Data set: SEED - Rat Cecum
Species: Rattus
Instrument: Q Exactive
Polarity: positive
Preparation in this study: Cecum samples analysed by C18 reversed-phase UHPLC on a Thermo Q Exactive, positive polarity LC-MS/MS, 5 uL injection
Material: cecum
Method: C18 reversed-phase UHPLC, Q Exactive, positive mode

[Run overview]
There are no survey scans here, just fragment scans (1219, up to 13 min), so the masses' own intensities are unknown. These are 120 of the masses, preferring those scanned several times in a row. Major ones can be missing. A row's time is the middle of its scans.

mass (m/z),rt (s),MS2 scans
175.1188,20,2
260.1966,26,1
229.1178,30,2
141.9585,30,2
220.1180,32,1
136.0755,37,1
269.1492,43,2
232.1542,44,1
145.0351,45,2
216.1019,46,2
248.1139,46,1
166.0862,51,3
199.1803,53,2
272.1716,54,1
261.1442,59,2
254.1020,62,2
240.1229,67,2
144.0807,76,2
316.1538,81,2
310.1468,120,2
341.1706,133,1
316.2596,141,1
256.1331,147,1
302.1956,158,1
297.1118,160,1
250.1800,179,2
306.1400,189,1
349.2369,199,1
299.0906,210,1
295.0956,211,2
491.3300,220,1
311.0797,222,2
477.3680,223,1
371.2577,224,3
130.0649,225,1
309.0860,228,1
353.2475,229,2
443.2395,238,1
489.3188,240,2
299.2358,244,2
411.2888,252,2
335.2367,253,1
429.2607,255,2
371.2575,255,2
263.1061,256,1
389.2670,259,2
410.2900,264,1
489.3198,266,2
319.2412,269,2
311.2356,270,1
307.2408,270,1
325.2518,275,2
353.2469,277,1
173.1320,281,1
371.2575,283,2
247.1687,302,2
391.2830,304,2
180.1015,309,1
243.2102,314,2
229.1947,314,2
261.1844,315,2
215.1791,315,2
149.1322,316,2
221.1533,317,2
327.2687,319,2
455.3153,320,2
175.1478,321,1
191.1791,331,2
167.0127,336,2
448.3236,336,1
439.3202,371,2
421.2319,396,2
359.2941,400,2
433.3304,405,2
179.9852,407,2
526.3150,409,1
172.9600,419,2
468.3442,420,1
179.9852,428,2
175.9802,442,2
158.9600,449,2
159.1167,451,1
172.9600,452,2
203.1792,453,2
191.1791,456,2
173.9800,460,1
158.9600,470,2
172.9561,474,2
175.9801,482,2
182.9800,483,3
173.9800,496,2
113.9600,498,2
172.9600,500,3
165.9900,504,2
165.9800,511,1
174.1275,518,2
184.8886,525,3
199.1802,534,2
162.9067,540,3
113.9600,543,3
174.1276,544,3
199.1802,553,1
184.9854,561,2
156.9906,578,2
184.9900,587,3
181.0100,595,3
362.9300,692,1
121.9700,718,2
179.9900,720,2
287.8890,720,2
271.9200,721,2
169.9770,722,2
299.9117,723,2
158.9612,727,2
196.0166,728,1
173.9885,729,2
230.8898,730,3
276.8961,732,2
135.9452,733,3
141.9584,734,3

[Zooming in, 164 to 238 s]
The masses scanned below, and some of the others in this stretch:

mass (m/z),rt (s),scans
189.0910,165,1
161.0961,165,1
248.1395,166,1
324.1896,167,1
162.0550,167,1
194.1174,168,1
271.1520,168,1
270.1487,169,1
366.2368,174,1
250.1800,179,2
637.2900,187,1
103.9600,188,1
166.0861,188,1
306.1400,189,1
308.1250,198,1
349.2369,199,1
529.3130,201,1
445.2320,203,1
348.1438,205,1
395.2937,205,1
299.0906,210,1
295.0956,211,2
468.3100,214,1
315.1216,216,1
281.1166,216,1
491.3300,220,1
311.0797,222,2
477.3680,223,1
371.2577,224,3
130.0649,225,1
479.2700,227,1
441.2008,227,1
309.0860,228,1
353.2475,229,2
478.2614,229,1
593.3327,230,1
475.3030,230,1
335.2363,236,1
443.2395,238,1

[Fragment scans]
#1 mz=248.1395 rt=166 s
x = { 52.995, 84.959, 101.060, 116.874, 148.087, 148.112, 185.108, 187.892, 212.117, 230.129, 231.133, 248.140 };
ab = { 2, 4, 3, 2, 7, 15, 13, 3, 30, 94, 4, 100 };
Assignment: C13H18N3O2+; most likely C13H17N3O2 as [M+H]+. No structure assigned. Estimated probability 0.73.
Fragment ions:
248.140: precursor
230.129: C13H16N3O+ (loss of H2O)
212.117: C13H14N3+ (loss of 2 H2O)
185.108: C12H13N2+ (loss of CH5NO2)
148.112: C10H14N+ (loss of C3H4N2O2)
148.087: C8H10N3+ (loss of C5H8O2)
Structure candidates for C13H17N3O2 [M+H]+, most likely first:
OC12ONC(c3ccccn3)C1N1CCC2CC1 0.06
5-[(3-cyano-4,6-dimethyl-2-pyridinyl)amino]pentanoic acid, Cc1cc(C)c(C#N)c(NCCCCC(=O)O)n1 0.04
not listed 0.90

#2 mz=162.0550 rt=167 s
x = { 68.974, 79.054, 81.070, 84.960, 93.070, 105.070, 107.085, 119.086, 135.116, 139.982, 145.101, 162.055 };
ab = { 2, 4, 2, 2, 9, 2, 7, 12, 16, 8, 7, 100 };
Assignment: Tentative composition C9H8NO2+.

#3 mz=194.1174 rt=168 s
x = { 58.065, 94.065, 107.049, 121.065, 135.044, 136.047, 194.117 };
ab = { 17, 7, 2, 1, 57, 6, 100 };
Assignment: [M]+ of C11H16NO2; best candidate, uncertain: (4-carboxyphenyl)methyl-trimethylazanium, C[N+](C)(C)Cc1ccc(C(=O)O)cc1. Estimated probability 0.57.
Fragment ions:
194.117: precursor
135.044: C8H7O2+ (loss of C3H9N)
94.065: C6H8N+ (loss of C5H8O2)
58.065: C3H8N+ (loss of C8H8O2)
Structure candidates for C11H16NO2 [M]+, most likely first:
(4-carboxyphenyl)methyl-trimethylazanium, C[N+](C)(C)Cc1ccc(C(=O)O)cc1 0.57
(3-carboxyphenyl)methyl-trimethylazanium, C[N+](C)(C)Cc1cccc(C(=O)O)c1 0.06
not listed 0.37

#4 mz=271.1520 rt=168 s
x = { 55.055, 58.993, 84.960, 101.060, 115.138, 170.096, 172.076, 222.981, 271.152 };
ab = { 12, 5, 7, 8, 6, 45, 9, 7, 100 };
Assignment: C17H20NO2+; most likely C17H20NO2 as [M]+. No structure assigned. The selected precursor is its M+1 isotope peak. Estimated probability 0.72.

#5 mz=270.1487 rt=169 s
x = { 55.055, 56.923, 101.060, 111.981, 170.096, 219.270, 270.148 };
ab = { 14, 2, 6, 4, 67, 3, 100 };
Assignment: C17H20NO2+; most likely C17H20NO2 as [M]+. No structure assigned. Estimated probability 0.79.
Fragment ions:
270.148: precursor
170.096: C12H12N+ (loss of C5H8O2)
101.060: C5H9O2+ (loss of C12H11N)
55.055: C4H7+
Structure candidates for C17H20NO2 [M]+, most likely first:
O=C(O)CCCC[n+]1ccc(Cc2ccccc2)cc1 (in silico) 0.09
O=C(O)CCCC[n+]1cccc(Cc2ccccc2)c1 (in silico) 0.08
not listed 0.83

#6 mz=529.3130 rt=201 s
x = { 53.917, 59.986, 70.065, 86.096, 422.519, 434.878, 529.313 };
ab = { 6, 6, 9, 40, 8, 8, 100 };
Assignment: Small ions: 86.096 C5H12N+, 70.065 C4H8N+.

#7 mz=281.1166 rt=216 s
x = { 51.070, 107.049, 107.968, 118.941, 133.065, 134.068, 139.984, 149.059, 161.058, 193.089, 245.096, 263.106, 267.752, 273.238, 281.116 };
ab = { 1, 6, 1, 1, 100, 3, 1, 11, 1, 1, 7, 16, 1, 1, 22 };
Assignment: Ion formula C18H17O3+; adduct and structure open. Estimated probability 0.98.
Fragment ions:
281.116: precursor
263.106: C18H15O2+ (loss of H2O)
245.096: C18H13O+ (loss of 2 H2O)
149.059: C9H9O2+ (loss of C9H8O)
133.065: C9H9O+ (loss of C9H8O2)
107.049: C7H7O+ (loss of C11H10O2)

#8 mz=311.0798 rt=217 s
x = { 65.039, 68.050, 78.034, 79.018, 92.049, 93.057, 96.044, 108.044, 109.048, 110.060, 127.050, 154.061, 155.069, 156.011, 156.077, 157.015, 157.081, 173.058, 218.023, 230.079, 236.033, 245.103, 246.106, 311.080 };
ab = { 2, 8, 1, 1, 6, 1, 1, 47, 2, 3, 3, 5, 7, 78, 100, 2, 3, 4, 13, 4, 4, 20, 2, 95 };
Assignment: C12H14N4O4S, seen as [M+H]+. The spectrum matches Sulfadimethoxine, COc1cc(NS(=O)(=O)c2ccc(N)cc2)nc(OC)n1 (MSI level 2). Alternative with the same formula: Sulfadoxine (COc1ncnc(NS(=O)(=O)c2ccc(N)cc2)c1OC).
Fragment ions:
311.080: precursor
245.103: C12H13N4O2+ (loss of H2O2S)
218.023: C6H8N3O4S+ (loss of C6H7N)
156.077: C6H10N3O2+ (loss of C6H5NO2S)
156.011: C6H6NO2S+ (loss of C6H9N3O2)
154.061: C6H8N3O2+ (loss of C6H7NO2S)
127.050: C5H7N2O2+ (loss of C7H8N2O2S)
110.060: C6H8NO+
108.044: C6H6NO+
92.049: C6H6N+
65.039: C5H5+

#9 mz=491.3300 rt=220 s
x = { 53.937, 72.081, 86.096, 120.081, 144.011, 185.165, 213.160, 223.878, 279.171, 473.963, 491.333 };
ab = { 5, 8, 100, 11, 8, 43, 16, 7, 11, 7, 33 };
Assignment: Small ions: 120.081 C8H10N+, 86.096 C5H12N+, 72.081 C4H10N+. Candidate ion formulas, none certain: C28H47N2O3S+, score 0.27.

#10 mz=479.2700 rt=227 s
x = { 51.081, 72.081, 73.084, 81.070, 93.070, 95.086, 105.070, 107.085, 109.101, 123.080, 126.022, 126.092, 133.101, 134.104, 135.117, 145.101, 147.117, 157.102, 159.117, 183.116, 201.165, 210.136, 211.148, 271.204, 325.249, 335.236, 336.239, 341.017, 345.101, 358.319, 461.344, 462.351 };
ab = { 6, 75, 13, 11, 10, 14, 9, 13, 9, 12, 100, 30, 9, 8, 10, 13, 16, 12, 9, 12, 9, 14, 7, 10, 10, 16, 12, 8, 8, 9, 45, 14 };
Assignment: Small ions: 159.117 C12H15+, 157.102 C12H13+, 147.117 C11H15+, 145.101 C11H13+, 135.117 C10H15+, 133.101 C10H13+, 126.092 C7H12NO+, 123.080 C8H11O+, 109.101 C8H13+, 107.085 C8H11+, 105.070 C8H9+, 95.086 C7H11+, 93.070 C7H9+, 81.070 C6H9+, 72.081 C4H10N+.

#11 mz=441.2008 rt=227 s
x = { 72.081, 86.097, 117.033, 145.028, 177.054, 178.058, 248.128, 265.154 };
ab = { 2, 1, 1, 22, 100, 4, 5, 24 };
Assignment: C24H28N2O6, [M+H]+: Diferuloyl putrescine or an isomer (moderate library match). COc1cc(C=CC(=O)NCCCCNC(=O)C=Cc2ccc(O)c(OC)c2)ccc1O.
Fragment ions:
265.154: C14H21N2O3+ (loss of C10H8O3)
248.128: C14H18NO3+ (loss of C10H11NO3)
177.054: C10H9O3+
145.028: C9H5O2+
117.033: C8H5O+

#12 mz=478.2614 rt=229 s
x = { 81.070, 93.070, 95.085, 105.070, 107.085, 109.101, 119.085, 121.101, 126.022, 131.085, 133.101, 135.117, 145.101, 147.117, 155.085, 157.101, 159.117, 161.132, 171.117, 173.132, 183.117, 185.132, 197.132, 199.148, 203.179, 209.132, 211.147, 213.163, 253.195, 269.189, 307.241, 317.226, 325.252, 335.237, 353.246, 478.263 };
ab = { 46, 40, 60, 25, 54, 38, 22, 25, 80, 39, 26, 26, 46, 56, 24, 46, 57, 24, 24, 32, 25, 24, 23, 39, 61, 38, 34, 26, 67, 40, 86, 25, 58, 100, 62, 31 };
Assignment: Ion formula C26H40NO5S+; adduct and structure open. Estimated probability 1.00.
Fragment ions:
478.263: precursor
353.246: C24H33O2+ (loss of C2H7NO3S)
335.237: C24H31O+
325.252: C23H33O+ (loss of C3H7NO4S)
317.226: C24H29+
307.241: C23H31+ (loss of C3H9NO5S)
269.189: C19H25O+
253.195: C19H25+
213.163: C16H21+
211.147: C16H19+
209.132: C16H17+
203.179: C15H23+
199.148: C15H19+
197.132: C15H17+
185.132: C14H17+
183.117: C14H15+
173.132: C13H17+
171.117: C13H15+
161.132: C12H17+
159.117: C12H15+
157.101: C12H13+
155.085: C12H11+
147.117: C11H15+
145.101: C11H13+
135.117: C10H15+
133.101: C10H13+
131.085: C10H11+
126.022: C2H8NO3S+
121.101: C9H13+
119.085: C9H11+
109.101: C8H13+
107.085: C8H11+
105.070: C8H9+
95.085: C7H11+
93.070: C7H9+
81.070: C6H9+

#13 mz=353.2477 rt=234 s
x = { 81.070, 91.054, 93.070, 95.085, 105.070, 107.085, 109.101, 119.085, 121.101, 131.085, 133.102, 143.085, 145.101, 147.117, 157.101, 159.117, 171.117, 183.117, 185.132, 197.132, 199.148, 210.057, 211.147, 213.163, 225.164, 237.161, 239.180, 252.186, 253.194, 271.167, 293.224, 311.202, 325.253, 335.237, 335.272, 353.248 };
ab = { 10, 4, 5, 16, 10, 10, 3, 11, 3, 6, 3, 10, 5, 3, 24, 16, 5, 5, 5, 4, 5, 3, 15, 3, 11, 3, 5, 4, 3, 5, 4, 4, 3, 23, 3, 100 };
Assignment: Ion formula C24H33O2+; adduct and structure open. Estimated probability 0.99. Likely class: Steroids and steroid derivatives.
Fragment ions:
353.248: precursor
335.237: C24H31O+ (loss of H2O)
325.253: C23H33O+ (loss of CO)
311.202: C21H27O2+ (loss of C3H6)
253.194: C19H25+ (loss of C5H8O2)
239.180: C18H23+ (loss of C6H10O2)
225.164: C17H21+ (loss of C7H12O2)
213.163: C16H21+ (loss of C8H12O2)
211.147: C16H19+ (loss of C8H14O2)
199.148: C15H19+ (loss of C9H14O2)
197.132: C15H17+ (loss of C9H16O2)
185.132: C14H17+ (loss of C10H16O2)
183.117: C14H15+ (loss of C10H18O2)
171.117: C13H15+ (loss of C11H18O2)
159.117: C12H15+ (loss of C12H18O2)
157.101: C12H13+ (loss of C12H20O2)
147.117: C11H15+
145.101: C11H13+
143.085: C11H11+
133.102: C10H13+
131.085: C10H11+
121.101: C9H13+
119.085: C9H11+
109.101: C8H13+
107.085: C8H11+
105.070: C8H9+
95.085: C7H11+
93.070: C7H9+
91.054: C7H7+
81.070: C6H9+

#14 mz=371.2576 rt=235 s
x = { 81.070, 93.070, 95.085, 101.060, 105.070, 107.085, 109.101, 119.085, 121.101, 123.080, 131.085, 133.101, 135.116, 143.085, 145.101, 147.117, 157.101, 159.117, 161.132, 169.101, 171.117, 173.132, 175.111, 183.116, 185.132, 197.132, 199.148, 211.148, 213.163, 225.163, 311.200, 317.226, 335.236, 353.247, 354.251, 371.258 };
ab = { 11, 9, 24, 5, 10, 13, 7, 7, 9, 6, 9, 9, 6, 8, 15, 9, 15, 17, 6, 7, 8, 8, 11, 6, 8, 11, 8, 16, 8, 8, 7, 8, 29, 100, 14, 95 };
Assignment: Ion formula C24H35O3+; adduct and structure open. Estimated probability 1.00.
Fragment ions:
371.258: precursor
353.247: C24H33O2+ (loss of H2O)
335.236: C24H31O+ (loss of 2 H2O)
317.226: C24H29+ (loss of 3 H2O)
311.200: C21H27O2+ (loss of C3H8O)
225.163: C17H21+ (loss of C7H14O3)
213.163: C16H21+ (loss of C8H14O3)
211.148: C16H19+ (loss of C8H16O3)
199.148: C15H19+ (loss of C9H16O3)
197.132: C15H17+ (loss of C9H18O3)
185.132: C14H17+ (loss of C10H18O3)
183.116: C14H15+ (loss of C10H20O3)
175.111: C12H15O+ (loss of C12H20O2)
173.132: C13H17+ (loss of C11H18O3)
171.117: C13H15+
169.101: C13H13+
161.132: C12H17+
159.117: C12H15+
157.101: C12H13+
147.117: C11H15+
145.101: C11H13+
143.085: C11H11+
135.116: C10H15+
133.101: C10H13+
131.085: C10H11+
123.080: C8H11O+
121.101: C9H13+
119.085: C9H11+
109.101: C8H13+
107.085: C8H11+
105.070: C8H9+
101.060: C5H9O2+
95.085: C7H11+
93.070: C7H9+
81.070: C6H9+

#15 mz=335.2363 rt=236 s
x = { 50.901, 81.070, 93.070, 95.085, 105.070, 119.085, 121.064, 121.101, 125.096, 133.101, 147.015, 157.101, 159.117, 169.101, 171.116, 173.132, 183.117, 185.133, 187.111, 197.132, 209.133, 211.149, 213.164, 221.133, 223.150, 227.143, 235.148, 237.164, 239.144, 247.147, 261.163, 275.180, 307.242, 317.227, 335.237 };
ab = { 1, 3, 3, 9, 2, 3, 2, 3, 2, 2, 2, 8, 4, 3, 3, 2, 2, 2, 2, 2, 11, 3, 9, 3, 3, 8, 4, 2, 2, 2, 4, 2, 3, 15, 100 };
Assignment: Ion formula C24H31O+; adduct and structure open. Possibly formed in the source. Estimated probability 0.96.
Fragment ions:
335.237: precursor
317.227: C24H29+ (loss of H2O)
307.242: C23H31+ (loss of CO)
275.180: C21H23+ (loss of C3H8O)
261.163: C20H21+ (loss of C4H10O)
247.147: C19H19+ (loss of C5H12O)
237.164: C18H21+ (loss of C6H10O)
235.148: C18H19+ (loss of C6H12O)
227.143: C16H19O+ (loss of C8H12)
221.133: C17H17+ (loss of C7H14O)
213.164: C16H21+ (loss of C8H10O)
211.149: C16H19+ (loss of C8H12O)
209.133: C16H17+ (loss of C8H14O)
197.132: C15H17+ (loss of C9H14O)
187.111: C13H15O+ (loss of C11H16)
185.133: C14H17+ (loss of C10H14O)
183.117: C14H15+ (loss of C10H16O)
173.132: C13H17+ (loss of C11H14O)
171.116: C13H15+ (loss of C11H16O)
169.101: C13H13+ (loss of C11H18O)
159.117: C12H15+ (loss of C12H16O)
157.101: C12H13+ (loss of C12H18O)
133.101: C10H13+
125.096: C8H13O+
121.101: C9H13+
121.064: C8H9O+
119.085: C9H11+
105.070: C8H9+
95.085: C7H11+
93.070: C7H9+
81.070: C6H9+

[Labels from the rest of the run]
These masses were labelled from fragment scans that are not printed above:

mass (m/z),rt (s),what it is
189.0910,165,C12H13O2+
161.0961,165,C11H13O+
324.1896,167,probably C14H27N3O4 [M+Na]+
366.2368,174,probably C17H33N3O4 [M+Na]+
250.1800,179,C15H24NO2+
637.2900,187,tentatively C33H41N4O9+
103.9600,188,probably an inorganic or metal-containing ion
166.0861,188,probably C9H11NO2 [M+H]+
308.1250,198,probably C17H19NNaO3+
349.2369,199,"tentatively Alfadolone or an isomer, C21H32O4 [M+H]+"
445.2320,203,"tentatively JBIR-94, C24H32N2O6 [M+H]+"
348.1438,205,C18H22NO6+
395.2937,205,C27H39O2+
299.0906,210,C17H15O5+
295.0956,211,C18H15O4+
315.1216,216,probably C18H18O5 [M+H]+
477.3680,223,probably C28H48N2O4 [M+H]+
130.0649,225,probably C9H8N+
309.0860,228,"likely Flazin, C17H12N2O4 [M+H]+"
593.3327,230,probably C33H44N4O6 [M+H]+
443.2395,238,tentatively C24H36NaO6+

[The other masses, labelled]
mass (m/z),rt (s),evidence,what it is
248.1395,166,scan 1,probably C13H17N3O2 [M+H]+
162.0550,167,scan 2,tentatively C9H8NO2+
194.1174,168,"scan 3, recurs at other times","tentatively (4-carboxyphenyl)methyl-trimethylazanium, C11H16NO2 [M]+, usually a lab contaminant (perhaps background, or a peak's tail)"
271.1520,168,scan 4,perhaps an isotope peak of C17H20NO2+
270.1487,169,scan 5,probably C17H20NO2 [M]+
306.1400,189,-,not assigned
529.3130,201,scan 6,not assigned
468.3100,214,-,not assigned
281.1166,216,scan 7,C18H17O3+
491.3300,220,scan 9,not assigned
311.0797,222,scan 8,"putatively Sulfadimethoxine or an isomer, C12H14N4O4S [M+H]+, often an added standard"
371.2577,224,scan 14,C24H35O3+
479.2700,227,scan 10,not assigned
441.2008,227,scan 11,"tentatively Diferuloyl putrescine or an isomer, C24H28N2O6 [M+H]+"
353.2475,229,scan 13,C24H33O2+
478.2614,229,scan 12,C26H40NO5S+
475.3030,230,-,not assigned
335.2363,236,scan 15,C24H31O+